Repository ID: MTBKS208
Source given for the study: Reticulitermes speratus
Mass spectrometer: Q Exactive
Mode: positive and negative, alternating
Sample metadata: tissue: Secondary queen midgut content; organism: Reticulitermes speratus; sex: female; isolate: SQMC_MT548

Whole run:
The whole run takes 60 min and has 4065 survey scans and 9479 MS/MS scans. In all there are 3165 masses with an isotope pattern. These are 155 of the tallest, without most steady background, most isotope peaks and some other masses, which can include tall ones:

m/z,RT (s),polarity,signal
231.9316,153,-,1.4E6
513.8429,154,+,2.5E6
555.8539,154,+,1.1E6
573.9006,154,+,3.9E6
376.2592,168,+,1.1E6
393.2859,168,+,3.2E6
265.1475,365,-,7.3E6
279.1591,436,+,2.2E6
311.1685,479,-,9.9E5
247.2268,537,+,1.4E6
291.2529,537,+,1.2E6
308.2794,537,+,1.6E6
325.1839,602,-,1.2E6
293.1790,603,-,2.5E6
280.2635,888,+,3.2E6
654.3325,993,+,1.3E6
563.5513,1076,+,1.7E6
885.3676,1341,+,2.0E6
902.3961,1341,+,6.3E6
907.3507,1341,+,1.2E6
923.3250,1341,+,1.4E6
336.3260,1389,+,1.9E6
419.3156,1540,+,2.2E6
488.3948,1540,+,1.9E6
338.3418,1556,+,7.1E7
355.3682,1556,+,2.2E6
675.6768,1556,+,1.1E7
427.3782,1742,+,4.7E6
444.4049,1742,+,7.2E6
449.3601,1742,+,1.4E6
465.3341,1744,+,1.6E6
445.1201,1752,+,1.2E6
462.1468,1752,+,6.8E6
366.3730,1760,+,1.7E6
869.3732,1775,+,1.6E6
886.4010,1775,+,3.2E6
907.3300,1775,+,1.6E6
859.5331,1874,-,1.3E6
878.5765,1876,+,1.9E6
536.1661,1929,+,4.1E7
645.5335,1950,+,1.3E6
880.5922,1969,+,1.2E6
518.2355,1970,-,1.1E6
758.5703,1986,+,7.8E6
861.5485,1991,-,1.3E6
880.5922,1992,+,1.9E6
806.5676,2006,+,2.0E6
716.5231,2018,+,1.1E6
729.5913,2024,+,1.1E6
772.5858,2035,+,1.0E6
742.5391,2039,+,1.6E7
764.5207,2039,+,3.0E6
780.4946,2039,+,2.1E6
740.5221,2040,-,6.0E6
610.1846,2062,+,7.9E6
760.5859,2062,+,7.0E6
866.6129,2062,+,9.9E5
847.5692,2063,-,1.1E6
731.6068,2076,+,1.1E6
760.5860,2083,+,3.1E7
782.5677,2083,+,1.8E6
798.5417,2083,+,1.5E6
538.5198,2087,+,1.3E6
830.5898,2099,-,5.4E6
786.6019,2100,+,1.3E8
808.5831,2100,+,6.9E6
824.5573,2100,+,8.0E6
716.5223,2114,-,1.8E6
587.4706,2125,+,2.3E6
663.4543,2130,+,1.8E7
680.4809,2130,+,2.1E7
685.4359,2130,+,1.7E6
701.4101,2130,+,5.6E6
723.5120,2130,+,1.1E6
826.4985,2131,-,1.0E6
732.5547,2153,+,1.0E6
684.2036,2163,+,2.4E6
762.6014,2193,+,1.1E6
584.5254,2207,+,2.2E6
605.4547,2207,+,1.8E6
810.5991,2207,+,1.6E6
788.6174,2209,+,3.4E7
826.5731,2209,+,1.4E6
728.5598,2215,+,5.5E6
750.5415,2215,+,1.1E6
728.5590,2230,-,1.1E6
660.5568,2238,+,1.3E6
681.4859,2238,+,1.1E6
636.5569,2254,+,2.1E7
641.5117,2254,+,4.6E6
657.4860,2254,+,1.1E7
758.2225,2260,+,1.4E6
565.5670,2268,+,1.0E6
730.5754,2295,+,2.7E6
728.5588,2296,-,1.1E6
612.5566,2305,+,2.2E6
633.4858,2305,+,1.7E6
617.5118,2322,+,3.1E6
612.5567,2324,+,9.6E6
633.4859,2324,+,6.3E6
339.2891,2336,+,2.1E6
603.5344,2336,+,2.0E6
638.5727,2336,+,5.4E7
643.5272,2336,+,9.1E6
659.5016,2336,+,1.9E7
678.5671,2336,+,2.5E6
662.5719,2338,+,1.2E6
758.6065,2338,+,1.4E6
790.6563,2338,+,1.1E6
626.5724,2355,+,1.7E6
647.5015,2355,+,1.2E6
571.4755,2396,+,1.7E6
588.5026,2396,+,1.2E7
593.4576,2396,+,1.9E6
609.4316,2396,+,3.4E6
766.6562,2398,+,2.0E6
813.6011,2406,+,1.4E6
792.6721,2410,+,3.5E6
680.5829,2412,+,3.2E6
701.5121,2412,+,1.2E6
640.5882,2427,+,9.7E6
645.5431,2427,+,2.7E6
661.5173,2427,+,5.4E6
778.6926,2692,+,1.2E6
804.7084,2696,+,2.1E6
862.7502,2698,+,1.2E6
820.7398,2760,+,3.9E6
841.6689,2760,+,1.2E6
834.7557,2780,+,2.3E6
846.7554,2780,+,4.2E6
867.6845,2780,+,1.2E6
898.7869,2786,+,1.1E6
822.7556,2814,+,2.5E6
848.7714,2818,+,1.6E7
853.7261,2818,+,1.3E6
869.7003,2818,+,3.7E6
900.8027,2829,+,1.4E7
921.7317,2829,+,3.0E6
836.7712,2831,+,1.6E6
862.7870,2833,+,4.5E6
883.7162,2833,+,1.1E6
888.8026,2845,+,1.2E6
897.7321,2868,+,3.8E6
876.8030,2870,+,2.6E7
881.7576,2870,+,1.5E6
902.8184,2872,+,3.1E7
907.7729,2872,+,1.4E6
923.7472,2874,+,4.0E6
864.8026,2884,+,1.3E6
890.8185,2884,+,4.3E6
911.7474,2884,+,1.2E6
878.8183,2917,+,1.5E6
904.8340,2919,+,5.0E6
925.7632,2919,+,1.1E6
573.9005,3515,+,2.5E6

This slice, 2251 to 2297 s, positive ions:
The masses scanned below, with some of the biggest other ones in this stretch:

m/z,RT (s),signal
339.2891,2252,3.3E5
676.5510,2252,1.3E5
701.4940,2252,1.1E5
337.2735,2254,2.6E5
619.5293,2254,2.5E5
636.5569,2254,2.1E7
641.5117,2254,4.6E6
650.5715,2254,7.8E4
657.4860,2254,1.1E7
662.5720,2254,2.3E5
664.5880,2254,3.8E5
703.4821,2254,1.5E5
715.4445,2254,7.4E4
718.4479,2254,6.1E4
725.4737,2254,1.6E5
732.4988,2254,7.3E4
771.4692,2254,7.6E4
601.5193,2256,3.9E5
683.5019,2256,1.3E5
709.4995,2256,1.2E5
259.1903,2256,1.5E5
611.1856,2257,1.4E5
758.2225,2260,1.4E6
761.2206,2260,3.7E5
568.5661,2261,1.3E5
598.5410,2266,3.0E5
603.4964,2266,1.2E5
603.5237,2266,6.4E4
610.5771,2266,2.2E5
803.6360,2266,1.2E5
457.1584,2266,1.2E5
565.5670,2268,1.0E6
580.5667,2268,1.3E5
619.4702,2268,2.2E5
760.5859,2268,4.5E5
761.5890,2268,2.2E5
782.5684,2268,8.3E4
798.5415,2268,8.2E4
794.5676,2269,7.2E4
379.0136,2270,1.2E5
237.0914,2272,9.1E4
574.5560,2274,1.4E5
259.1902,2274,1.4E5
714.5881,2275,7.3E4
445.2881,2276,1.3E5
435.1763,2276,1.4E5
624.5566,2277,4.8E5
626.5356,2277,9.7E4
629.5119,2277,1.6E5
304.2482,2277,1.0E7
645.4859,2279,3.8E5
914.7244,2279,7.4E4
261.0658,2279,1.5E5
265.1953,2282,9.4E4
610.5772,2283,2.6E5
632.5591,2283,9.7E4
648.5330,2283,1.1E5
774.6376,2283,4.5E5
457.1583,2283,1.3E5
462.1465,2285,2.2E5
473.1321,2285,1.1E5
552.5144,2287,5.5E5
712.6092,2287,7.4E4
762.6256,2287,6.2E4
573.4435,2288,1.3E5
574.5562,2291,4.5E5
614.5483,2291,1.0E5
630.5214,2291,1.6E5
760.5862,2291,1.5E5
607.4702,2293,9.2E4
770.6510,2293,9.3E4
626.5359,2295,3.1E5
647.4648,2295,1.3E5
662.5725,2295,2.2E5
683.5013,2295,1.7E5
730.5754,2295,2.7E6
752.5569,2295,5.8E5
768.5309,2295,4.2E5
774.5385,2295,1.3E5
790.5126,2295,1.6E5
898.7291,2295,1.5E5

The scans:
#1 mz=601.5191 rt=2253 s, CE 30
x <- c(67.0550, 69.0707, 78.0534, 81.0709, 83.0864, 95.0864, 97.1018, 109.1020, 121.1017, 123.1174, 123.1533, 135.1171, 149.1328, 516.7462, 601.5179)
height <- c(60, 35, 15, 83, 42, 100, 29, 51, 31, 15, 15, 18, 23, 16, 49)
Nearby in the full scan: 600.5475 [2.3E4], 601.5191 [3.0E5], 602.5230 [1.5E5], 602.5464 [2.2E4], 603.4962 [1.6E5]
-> Tentative composition C39H69O4+.
Annotated peaks: 601.5179 C39H69O4+ precursor; 149.1328 C11H17+; 135.1171 C10H15+; 123.1174 C9H15+; 121.1017 C9H13+; 109.1020 C8H13+; 97.1018 C7H13+; 95.0864 C7H11+; 83.0864 C6H11+; 81.0709 C6H9+; 69.0707 C5H9+; 67.0550 C5H7+

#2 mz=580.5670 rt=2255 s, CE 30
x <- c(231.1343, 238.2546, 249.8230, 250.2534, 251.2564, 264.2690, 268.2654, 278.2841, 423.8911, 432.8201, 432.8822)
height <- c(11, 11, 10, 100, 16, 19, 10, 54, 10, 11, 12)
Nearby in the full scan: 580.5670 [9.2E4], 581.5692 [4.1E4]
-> Likely the lipid Cer 37:1;O2 (C37H73NO3, [M+H]+).
Annotated peaks: 278.2841 C19H36N+; 264.2690 C18H34N+; 250.2534 C17H32N+; 238.2546 C16H32N+

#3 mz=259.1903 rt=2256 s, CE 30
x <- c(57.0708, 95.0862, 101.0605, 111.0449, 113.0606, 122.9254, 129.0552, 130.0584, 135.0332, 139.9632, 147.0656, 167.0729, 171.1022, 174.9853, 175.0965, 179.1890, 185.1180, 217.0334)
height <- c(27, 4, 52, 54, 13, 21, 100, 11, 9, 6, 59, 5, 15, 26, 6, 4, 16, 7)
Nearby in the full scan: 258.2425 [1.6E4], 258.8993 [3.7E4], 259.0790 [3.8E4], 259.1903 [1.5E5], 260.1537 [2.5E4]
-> [M+H]+ of C14H26O4; best candidate, uncertain: dibutyladipate, CCCCOC(=O)CCCCC(=O)OCCCC.
Chance of each structure for C14H26O4 [M+H]+: dibutyladipate, CCCCOC(=O)CCCCC(=O)OCCCC (0.55); Diisobutyl adipate, CC(C)COC(=O)CCCCC(=O)OCC(C)C (0.19); not listed (0.26)
Annotated peaks: 185.1180 C10H17O3+; 175.0965 C8H15O4+; 171.1022 C9H15O3+; 147.0656 C6H11O4+; 129.0552 C6H9O3+; 113.0606 C6H9O2+; 111.0449 C6H7O2+; 101.0605 C5H9O2+; 95.0862 C7H11+; 57.0708 C4H9+

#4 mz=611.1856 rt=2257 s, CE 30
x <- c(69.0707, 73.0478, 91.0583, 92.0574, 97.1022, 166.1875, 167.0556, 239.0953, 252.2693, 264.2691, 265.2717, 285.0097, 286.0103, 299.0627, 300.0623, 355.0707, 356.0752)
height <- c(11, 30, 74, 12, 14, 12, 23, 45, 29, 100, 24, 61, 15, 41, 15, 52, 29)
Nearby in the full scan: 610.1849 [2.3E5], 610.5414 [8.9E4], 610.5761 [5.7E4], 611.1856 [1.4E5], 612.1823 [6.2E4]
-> Reads as siloxane background ion. The spectrum may be mixed.

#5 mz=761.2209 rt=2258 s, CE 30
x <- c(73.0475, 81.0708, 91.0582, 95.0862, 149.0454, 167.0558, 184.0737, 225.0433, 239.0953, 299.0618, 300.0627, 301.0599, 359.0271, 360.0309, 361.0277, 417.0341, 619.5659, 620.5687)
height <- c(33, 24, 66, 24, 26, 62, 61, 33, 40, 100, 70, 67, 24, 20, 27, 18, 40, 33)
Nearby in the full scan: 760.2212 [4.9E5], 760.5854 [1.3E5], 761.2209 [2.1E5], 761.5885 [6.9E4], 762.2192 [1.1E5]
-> Formula: undetermined. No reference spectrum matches. The spectrum may be mixed.

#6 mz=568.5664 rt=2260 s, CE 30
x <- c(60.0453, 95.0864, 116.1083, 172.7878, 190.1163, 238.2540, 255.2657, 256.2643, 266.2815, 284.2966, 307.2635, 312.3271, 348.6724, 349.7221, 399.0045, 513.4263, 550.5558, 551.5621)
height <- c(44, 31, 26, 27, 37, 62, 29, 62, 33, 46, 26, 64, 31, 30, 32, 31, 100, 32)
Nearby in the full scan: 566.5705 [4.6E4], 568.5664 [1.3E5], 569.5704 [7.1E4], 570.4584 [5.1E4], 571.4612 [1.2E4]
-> Ion C36H74NO3+, likely [M+H]+ of C36H73NO3; structure open.
Annotated peaks: 550.5558 C36H72NO2+; 312.3271 C20H42NO+; 307.2635 C20H35O2+; 256.2643 C16H34NO+; 238.2540 C16H32N+; 95.0864 C7H11+; 60.0453 C2H6NO+

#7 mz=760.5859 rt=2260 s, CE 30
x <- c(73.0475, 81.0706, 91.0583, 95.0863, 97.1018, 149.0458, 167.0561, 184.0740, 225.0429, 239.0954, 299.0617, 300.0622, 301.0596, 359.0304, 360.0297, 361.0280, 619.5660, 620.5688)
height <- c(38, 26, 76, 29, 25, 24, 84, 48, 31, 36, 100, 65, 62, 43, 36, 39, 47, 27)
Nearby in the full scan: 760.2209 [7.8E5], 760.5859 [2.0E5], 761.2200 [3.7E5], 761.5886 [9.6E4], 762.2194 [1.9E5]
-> Reads as siloxane background ion. The spectrum may be mixed.

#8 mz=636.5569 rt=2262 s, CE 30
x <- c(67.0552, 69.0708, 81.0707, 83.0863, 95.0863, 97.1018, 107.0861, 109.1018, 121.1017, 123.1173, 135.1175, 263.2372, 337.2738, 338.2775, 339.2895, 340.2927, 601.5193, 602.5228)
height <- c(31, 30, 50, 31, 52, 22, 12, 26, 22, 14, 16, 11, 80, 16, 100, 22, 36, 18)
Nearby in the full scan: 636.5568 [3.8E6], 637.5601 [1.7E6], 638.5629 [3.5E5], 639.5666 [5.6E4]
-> diacylglycerol; DG 18:1_18:2; C39H70O5; [M+NH4]+.
Annotated peaks: 601.5193 C39H69O4+; 339.2895 C21H39O3+; 337.2738 C21H37O3+; 263.2372 C18H31O+; 135.1175 C10H15+; 123.1173 C9H15+; 121.1017 C9H13+; 109.1018 C8H13+; 107.0861 C8H11+; 97.1018 C7H13+; 95.0863 C7H11+; 83.0863 C6H11+; 81.0707 C6H9+; 69.0708 C5H9+; 67.0552 C5H7+

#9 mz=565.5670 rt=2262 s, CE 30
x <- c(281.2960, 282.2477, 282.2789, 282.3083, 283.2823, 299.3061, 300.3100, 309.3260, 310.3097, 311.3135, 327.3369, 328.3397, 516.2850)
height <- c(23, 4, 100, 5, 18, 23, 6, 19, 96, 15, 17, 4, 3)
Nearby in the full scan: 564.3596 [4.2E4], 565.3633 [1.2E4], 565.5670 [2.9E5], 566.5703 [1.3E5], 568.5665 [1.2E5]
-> Tentative composition C36H73N2O2+. This spectrum alone may not be enough to confirm it.
Chance of each structure for C36H72N2O2 [M+H]+: N-[2-(hexadecanoylamino)ethyl]octadecanamide, CCCCCCCCCCCCCCCCCC(=O)NCCNC(=O)CCCCCCCCCCCCCCC (0.11); CCCCCCCCCCCCCCCC(=O)NCCN(CC)C(=O)CCCCCCCCCCCCCCC (in silico) (0.05); not listed (0.84)
Annotated peaks: 327.3369 C20H43N2O+; 299.3061 C18H39N2O+; 282.2789 C18H36NO+; 281.2960 C18H37N2+

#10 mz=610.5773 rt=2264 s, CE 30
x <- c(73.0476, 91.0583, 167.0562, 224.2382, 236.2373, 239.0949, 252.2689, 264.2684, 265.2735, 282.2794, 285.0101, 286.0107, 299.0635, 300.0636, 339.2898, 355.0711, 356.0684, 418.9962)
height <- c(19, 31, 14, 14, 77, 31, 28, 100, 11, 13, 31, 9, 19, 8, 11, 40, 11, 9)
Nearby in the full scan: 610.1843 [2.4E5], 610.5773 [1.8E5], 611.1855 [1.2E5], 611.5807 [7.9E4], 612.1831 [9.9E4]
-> Ion C38H76NO4+, likely [M+H]+ of C38H75NO4; structure open.
Annotated peaks: 339.2898 C21H39O3+; 282.2794 C18H36NO+; 264.2684 C18H34N+; 252.2689 C17H34N+; 236.2373 C16H30N+; 224.2382 C15H30N+

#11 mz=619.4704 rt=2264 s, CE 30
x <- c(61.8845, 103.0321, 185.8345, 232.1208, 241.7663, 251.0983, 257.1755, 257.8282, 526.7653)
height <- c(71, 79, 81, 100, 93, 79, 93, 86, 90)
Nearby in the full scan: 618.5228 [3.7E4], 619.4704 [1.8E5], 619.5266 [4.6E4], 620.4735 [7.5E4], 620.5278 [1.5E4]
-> Composition C36H68KO5+; not identified further. This ion alone may not settle the call. Much of the strong signal is not assigned to this ion.

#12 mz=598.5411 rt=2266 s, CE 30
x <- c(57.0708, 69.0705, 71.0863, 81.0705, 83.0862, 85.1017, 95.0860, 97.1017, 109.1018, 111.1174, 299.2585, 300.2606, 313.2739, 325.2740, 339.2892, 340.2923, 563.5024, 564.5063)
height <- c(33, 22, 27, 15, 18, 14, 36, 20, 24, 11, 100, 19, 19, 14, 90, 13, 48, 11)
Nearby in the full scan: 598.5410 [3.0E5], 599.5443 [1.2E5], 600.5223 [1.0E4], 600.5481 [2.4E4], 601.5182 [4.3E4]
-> Appears at about the same time as scan 11, and together they fit one molecule, C36H68O5, as [M+K]+ there and [M+NH4]+ here. Fragments are those of a diacylglycerol. Mass fits DG 15:0_18:1, C36H68O5, as [M+NH4]+.
Annotated peaks: 325.2740 C20H37O3+; 313.2739 C19H37O3+; 299.2585 C18H35O3+; 111.1174 C8H15+; 109.1018 C8H13+; 97.1017 C7H13+; 95.0860 C7H11+; 85.1017 C6H13+; 83.0862 C6H11+; 81.0705 C6H9+; 71.0863 C5H11+; 69.0705 C5H9+; 57.0708 C4H9+

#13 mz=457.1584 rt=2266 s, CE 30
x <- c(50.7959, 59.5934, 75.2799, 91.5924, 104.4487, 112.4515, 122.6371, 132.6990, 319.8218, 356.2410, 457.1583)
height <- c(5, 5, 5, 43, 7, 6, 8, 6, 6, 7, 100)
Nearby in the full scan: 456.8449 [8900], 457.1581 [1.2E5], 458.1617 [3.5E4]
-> Tentative composition C21H26N2NaO8+. This ion alone may not settle the call.

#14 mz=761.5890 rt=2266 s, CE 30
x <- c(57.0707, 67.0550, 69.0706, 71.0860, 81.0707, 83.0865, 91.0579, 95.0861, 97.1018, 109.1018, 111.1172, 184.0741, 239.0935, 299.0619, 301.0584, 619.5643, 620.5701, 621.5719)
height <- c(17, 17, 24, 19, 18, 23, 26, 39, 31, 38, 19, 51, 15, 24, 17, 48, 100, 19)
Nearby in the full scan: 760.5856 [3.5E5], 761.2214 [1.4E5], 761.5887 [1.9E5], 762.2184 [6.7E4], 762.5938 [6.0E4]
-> Tentative composition C42H83NO8P+. What was isolated is the M+1 isotope of that ion. The spectrum may be mixed.

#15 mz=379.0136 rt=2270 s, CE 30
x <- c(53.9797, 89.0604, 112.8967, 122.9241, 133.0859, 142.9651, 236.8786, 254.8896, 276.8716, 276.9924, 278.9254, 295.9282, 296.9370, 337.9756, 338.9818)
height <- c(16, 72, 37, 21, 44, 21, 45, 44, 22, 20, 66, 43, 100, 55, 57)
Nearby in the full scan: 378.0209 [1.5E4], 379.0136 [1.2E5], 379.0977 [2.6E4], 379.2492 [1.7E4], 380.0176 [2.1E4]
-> Reads as inorganic or metal-containing ion.

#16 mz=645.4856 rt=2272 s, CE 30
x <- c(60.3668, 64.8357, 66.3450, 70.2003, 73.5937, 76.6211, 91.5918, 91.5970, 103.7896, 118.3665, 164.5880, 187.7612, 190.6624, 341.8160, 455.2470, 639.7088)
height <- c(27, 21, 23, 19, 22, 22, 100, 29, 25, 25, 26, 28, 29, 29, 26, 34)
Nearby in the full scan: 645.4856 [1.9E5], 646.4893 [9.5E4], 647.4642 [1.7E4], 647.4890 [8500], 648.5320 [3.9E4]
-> Composition C38H70KO5+; not identified further. This ion alone may not settle the call. Much of the strong signal is not assigned to this ion.

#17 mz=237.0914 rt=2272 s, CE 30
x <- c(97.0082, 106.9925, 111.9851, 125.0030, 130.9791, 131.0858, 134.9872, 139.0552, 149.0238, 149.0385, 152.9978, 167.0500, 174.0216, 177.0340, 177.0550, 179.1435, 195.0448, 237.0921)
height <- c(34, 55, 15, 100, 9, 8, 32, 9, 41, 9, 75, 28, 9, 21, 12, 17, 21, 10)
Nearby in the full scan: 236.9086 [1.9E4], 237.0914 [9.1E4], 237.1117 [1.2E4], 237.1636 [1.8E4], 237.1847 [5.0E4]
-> Formula: undetermined. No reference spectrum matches. The spectrum may be mixed.

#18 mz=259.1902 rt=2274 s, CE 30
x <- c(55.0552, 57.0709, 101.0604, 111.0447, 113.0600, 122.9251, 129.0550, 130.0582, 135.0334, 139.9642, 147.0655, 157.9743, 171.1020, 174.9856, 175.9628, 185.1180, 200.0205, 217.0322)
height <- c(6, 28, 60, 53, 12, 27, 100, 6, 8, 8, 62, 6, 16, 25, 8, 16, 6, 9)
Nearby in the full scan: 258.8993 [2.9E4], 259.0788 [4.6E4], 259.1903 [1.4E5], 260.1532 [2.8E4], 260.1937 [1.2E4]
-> Ion C14H27O4+, likely [M+H]+ of C14H26O4; structure open.
Chance of each structure for C14H26O4 [M+H]+: Diisobutyl adipate, CC(C)COC(=O)CCCCC(=O)OCC(C)C (0.49); dibutyladipate, CCCCOC(=O)CCCCC(=O)OCCCC (0.13); not listed (0.38)
Annotated peaks: 185.1180 C10H17O3+; 171.1020 C9H15O3+; 147.0655 C6H11O4+; 129.0550 C6H9O3+; 113.0600 C6H9O2+; 111.0447 C6H7O2+; 101.0604 C5H9O2+; 57.0709 C4H9+; 55.0552 C4H7+

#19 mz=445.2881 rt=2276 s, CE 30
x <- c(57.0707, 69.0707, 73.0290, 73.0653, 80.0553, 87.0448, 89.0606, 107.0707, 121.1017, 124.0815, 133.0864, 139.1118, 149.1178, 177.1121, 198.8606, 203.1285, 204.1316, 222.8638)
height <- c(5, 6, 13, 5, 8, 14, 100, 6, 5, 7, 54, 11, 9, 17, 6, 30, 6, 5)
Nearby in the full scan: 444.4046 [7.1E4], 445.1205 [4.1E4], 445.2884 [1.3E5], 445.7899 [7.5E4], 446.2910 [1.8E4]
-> Formula: undetermined. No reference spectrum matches. The spectrum may be mixed.

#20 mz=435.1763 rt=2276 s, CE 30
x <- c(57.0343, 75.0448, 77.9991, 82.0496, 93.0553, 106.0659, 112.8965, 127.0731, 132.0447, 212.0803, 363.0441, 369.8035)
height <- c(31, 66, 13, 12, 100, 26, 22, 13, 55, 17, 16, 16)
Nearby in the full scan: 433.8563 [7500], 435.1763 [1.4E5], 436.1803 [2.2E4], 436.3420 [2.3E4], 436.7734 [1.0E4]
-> Tentative composition C21H27N2O8+.
Chance of each structure for C21H26N2O8 [M+H]+: O=C(Nc1ccc(Cc2ccc(NC(=O)OCC(O)CO)cc2)cc1)OCC(O)CO (in silico) (0.18); not listed (0.82)
Annotated peaks: 212.0803 C9H12N2O4+•; 132.0447 C8H6NO+; 106.0659 C7H8N+; 93.0553 C3H9O3+; 75.0448 C3H7O2+; 57.0343 C3H5O+

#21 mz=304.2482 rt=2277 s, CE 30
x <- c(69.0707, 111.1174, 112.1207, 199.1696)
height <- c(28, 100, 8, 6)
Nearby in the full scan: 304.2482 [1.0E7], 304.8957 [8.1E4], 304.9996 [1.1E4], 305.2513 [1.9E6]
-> Likely 2,2,4-Trimethyl-1,3-pentadienol diisobutyrate, CC(C)C(=O)OCC(C)(C)C(OC(=O)C(C)C)C(C)C (C16H30O4, [M+NH4]+). Class: Carboxylic acids and derivatives.
Chance of each structure for C16H30O4 [M+NH4]+: 2,2,4-Trimethyl-1,3-pentadienol diisobutyrate, CC(C)C(=O)OCC(C)(C)C(OC(=O)C(C)C)C(C)C (0.87); (3-butanoyloxy-2,2,4-trimethylpentyl) butanoate, CCCC(=O)OCC(C)(C)C(OC(=O)CCC)C(C)C (0.04); not listed (0.09)
Annotated peaks: 199.1696 C12H23O2+; 111.1174 C8H15+; 69.0707 C5H9+

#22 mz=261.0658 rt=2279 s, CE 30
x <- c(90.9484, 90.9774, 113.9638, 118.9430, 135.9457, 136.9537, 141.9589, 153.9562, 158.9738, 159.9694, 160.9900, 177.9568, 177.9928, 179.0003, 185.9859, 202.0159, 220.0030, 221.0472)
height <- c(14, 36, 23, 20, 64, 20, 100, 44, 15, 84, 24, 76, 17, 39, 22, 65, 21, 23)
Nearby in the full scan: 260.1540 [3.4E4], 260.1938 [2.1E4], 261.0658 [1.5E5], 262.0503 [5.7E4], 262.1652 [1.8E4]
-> Likely iron adduct ion: FeC9H19NO4+.

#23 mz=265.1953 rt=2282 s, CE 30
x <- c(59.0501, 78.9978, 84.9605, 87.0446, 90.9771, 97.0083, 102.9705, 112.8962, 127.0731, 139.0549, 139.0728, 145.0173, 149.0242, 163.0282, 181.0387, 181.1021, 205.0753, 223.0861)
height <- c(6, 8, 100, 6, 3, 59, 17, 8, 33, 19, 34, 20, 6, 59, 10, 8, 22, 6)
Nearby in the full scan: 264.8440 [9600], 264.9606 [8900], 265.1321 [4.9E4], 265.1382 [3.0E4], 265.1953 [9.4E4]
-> Formula: undetermined. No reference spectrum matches. The spectrum may be mixed.

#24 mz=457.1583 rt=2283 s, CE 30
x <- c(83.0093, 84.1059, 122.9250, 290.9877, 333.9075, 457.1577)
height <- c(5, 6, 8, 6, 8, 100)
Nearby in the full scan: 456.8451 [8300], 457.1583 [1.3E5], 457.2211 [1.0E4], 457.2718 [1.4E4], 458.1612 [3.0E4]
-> Composition C21H26N2NaO8+; not identified further. This ion alone may not settle the call.

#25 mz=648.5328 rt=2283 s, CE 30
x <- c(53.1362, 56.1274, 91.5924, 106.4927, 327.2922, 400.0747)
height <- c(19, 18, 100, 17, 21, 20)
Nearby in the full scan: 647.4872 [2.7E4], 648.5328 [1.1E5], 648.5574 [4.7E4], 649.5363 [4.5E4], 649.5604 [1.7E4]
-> Tentative composition C38H75KNO4+. This ion alone may not settle the call. Much of the strong signal is not assigned to this ion.

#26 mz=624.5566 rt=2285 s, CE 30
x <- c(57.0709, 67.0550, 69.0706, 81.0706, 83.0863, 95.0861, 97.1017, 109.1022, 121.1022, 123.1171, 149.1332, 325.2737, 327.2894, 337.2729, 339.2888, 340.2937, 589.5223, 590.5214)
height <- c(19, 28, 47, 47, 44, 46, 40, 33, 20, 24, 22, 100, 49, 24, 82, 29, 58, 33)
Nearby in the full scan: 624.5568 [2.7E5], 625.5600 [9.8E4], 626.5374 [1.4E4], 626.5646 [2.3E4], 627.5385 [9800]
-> This mass peaks at the same time as that of scan 16, and the two masses fit one molecule, C38H70O5, as [M+K]+ there and [M+NH4]+ here. [M+NH4]+ of DG 35:2, C38H70O5 (rule-based lipid annotation).
Annotated peaks: 589.5223 C38H69O4+; 327.2894 C20H39O3+; 325.2737 C20H37O3+; 149.1332 C11H17+; 123.1171 C9H15+; 121.1022 C9H13+; 109.1022 C8H13+; 97.1017 C7H13+; 95.0861 C7H11+; 83.0863 C6H11+; 81.0706 C6H9+; 69.0706 C5H9+; 67.0550 C5H7+; 57.0709 C4H9+

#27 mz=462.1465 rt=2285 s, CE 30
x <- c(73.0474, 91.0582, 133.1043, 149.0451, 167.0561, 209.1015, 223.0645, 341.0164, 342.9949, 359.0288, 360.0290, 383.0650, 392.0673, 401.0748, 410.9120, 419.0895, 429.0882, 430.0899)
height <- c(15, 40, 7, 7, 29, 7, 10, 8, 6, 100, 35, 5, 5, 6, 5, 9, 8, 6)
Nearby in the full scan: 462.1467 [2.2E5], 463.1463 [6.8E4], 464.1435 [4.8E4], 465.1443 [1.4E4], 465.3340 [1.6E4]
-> Reads as siloxane background ion.

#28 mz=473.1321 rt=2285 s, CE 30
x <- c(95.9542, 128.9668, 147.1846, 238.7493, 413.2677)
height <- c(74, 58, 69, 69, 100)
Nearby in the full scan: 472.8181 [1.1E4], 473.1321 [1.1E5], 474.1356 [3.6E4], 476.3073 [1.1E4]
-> Composition C21H26KN2O8+; not identified further. This ion alone may not settle the call. Much of the strong signal is not assigned to this ion.

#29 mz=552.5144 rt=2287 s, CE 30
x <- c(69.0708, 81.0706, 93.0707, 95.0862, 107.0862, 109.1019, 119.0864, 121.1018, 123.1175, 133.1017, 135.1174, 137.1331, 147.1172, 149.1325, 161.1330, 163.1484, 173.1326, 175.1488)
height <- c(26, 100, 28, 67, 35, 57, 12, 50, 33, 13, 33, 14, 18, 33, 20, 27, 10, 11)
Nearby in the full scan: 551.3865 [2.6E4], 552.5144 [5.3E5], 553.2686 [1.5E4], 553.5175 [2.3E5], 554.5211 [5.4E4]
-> Composition C38H66NO+; not identified further.
Annotated peaks: 175.1488 C13H19+; 173.1326 C13H17+; 163.1484 C12H19+; 161.1330 C12H17+; 149.1325 C11H17+; 147.1172 C11H15+; 137.1331 C10H17+; 135.1174 C10H15+; 133.1017 C10H13+; 123.1175 C9H15+; 121.1018 C9H13+; 119.0864 C9H11+; 109.1019 C8H13+; 107.0862 C8H11+; 95.0862 C7H11+; 93.0707 C7H9+; 81.0706 C6H9+; 69.0708 C5H9+

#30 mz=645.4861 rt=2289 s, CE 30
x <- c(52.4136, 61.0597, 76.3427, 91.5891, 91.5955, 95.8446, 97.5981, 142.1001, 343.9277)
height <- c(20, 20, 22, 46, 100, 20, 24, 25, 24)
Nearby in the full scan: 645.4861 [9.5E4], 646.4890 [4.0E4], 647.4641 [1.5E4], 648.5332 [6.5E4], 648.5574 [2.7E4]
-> Comes out with scan 26, and together they fit one molecule, C38H70O5, as [M+NH4]+ there and [M+K]+ here. The ion is then C38H70KO5+.

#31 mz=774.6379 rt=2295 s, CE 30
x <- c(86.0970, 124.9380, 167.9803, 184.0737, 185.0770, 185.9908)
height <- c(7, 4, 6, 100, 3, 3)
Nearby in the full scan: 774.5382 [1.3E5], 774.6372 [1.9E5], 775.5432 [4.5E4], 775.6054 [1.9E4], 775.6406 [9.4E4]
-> [M+H]+ of PC O-36:1, C44H88NO7P (rule-based lipid annotation). Sum composition; the individual chains are not resolved.
Annotated peaks: 184.0737 C5H15NO4P+; 86.0970 C5H12N+

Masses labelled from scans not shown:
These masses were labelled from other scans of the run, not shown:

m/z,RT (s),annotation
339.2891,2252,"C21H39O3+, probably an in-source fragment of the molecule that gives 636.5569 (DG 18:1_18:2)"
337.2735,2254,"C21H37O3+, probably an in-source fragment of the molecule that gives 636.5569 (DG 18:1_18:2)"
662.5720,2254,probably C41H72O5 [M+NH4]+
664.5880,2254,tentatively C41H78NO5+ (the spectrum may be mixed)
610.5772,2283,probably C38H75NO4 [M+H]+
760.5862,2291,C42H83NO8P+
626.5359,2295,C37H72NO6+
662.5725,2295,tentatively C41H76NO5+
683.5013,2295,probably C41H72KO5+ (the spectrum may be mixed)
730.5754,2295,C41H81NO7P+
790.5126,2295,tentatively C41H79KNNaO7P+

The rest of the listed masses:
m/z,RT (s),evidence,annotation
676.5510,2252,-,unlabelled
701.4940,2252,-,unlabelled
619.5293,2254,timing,probably [M+H]+ of the molecule that gives 636.5569 (DG 18:1_18:2)
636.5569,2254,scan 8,"DG 18:1_18:2, C39H70O5 [M+NH4]+"
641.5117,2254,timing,probably [M+Na]+ of the molecule that gives 636.5569 (DG 18:1_18:2)
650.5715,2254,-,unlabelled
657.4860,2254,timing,probably [M+K]+ of the molecule that gives 636.5569 (DG 18:1_18:2)
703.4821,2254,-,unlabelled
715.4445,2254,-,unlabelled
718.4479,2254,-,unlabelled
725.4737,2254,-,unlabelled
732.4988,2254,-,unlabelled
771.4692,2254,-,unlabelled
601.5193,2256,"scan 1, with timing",probably [M+H-H2O]+ of the molecule that gives 636.5569 (DG 18:1_18:2)
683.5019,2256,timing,probably [M+K]+ of the molecule that gives 662.5720 (C41H72O5)
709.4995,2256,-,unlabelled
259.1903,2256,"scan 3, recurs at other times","tentatively dibutyladipate, C14H26O4 [M+H]+, usually a lab contaminant (perhaps background, or a peak's tail)"
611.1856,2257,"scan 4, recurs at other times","probably a siloxane background ion (perhaps background, or a peak's tail)"
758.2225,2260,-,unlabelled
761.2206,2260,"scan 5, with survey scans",probably an isotope peak of 758.2225
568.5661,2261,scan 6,probably C36H73NO3 [M+H]+
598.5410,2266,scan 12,"DG 15:0_18:1, C36H68O5 [M+NH4]+"
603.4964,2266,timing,probably [M+Na]+ of the molecule that gives 598.5410 (DG 15:0_18:1)
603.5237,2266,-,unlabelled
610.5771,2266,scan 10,probably C38H75NO4 [M+H]+
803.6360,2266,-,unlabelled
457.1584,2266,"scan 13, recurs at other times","tentatively C21H26N2NaO8+ (perhaps background, or a peak's tail)"
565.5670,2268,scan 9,tentatively C36H73N2O2+
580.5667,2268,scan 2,"likely Cer 37:1;O2, C37H73NO3 [M+H]+"
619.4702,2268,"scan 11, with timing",probably [M+K]+ of the molecule that gives 598.5410 (DG 15:0_18:1)
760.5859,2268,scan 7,probably a siloxane background ion
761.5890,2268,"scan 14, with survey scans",probably an isotope peak of 760.5859
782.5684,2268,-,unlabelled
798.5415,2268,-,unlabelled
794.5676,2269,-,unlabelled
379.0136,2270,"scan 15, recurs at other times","probably an inorganic or metal-containing ion (perhaps background, or a peak's tail)"
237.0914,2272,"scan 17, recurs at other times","unlabelled (perhaps background, or a peak's tail)"
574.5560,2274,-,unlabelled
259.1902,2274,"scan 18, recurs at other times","probably C14H26O4 [M+H]+ (perhaps background, or a peak's tail)"
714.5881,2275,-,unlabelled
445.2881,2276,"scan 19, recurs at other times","unlabelled (perhaps background, or a peak's tail)"
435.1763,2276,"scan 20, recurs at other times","tentatively C21H27N2O8+ (perhaps background, or a peak's tail)"
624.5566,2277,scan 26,"DG 35:2, C38H70O5 [M+NH4]+"
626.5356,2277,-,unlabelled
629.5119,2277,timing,probably [M+Na]+ of the molecule that gives 624.5566 (DG 35:2)
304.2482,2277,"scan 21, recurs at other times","likely 2,2,4-Trimethyl-1,3-pentadienol diisobutyrate, C16H30O4 [M+NH4]+, usually a lab contaminant (perhaps background, or a peak's tail)"
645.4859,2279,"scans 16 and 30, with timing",probably [M+K]+ of the molecule that gives 624.5566 (DG 35:2)
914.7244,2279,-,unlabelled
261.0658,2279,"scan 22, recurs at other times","probably an iron adduct ion (perhaps background, or a peak's tail)"
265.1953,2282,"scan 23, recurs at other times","unlabelled (perhaps background, or a peak's tail)"
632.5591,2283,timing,probably [M+Na]+ of the molecule that gives 610.5772 (C38H75NO4)
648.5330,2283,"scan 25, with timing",probably [M+K]+ of the molecule that gives 610.5772 (C38H75NO4)
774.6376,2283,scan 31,"PC O-36:1, C44H88NO7P [M+H]+"
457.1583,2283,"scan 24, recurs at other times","probably C21H26N2NaO8+ (perhaps background, or a peak's tail)"
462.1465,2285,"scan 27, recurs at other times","probably a siloxane background ion (perhaps background, or a peak's tail)"
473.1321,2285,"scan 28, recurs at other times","probably C21H26KN2O8+ (the spectrum may be mixed) (perhaps background, or a peak's tail)"
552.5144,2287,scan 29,C38H66NO+
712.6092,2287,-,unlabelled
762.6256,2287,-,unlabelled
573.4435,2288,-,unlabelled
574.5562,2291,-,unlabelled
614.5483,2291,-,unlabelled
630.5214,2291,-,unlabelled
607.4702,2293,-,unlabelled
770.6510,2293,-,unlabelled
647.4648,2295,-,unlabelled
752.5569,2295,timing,probably [M+Na]+ of the molecule that gives 730.5754 (C41H80NO7P)
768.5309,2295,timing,probably [M+K]+ of the molecule that gives 730.5754 (C41H80NO7P)
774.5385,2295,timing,probably [M+2Na-H]+ of the molecule that gives 730.5754 (C41H80NO7P)
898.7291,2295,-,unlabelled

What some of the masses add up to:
- At 2254 s, 7 masses probably come from one molecule, DG 18:1_18:2 (C39H70O5): 636.5569 [M+NH4]+, 619.5293 [M+H]+, 641.5117 [M+Na]+, 657.4860 [M+K]+, 601.5193 [M+H-H2O]+, 337.2735 fragment and 339.2891 fragment.
- At 2254 s, 2 masses probably come from one molecule, C41H72O5: 662.5720 [M+NH4]+ and 683.5019 [M+K]+.
- At 2266 s, 3 masses probably come from one molecule, DG 15:0_18:1 (C36H68O5): 598.5410 [M+NH4]+, 603.4964 [M+Na]+ and 619.4702 [M+K]+.
- At 2277 s, 3 masses probably come from one molecule, DG 35:2 (C38H70O5): 624.5566 [M+NH4]+, 629.5119 [M+Na]+ and 645.4859 [M+K]+.
- At 2283 s, 3 masses probably come from one molecule, C38H75NO4: 610.5772 [M+H]+, 632.5591 [M+Na]+ and 648.5330 [M+K]+.
- At 2295 s, 4 masses probably come from one molecule, C41H80NO7P: 730.5754 [M+H]+, 752.5569 [M+Na]+, 768.5309 [M+K]+ and 774.5385 [M+2Na-H]+.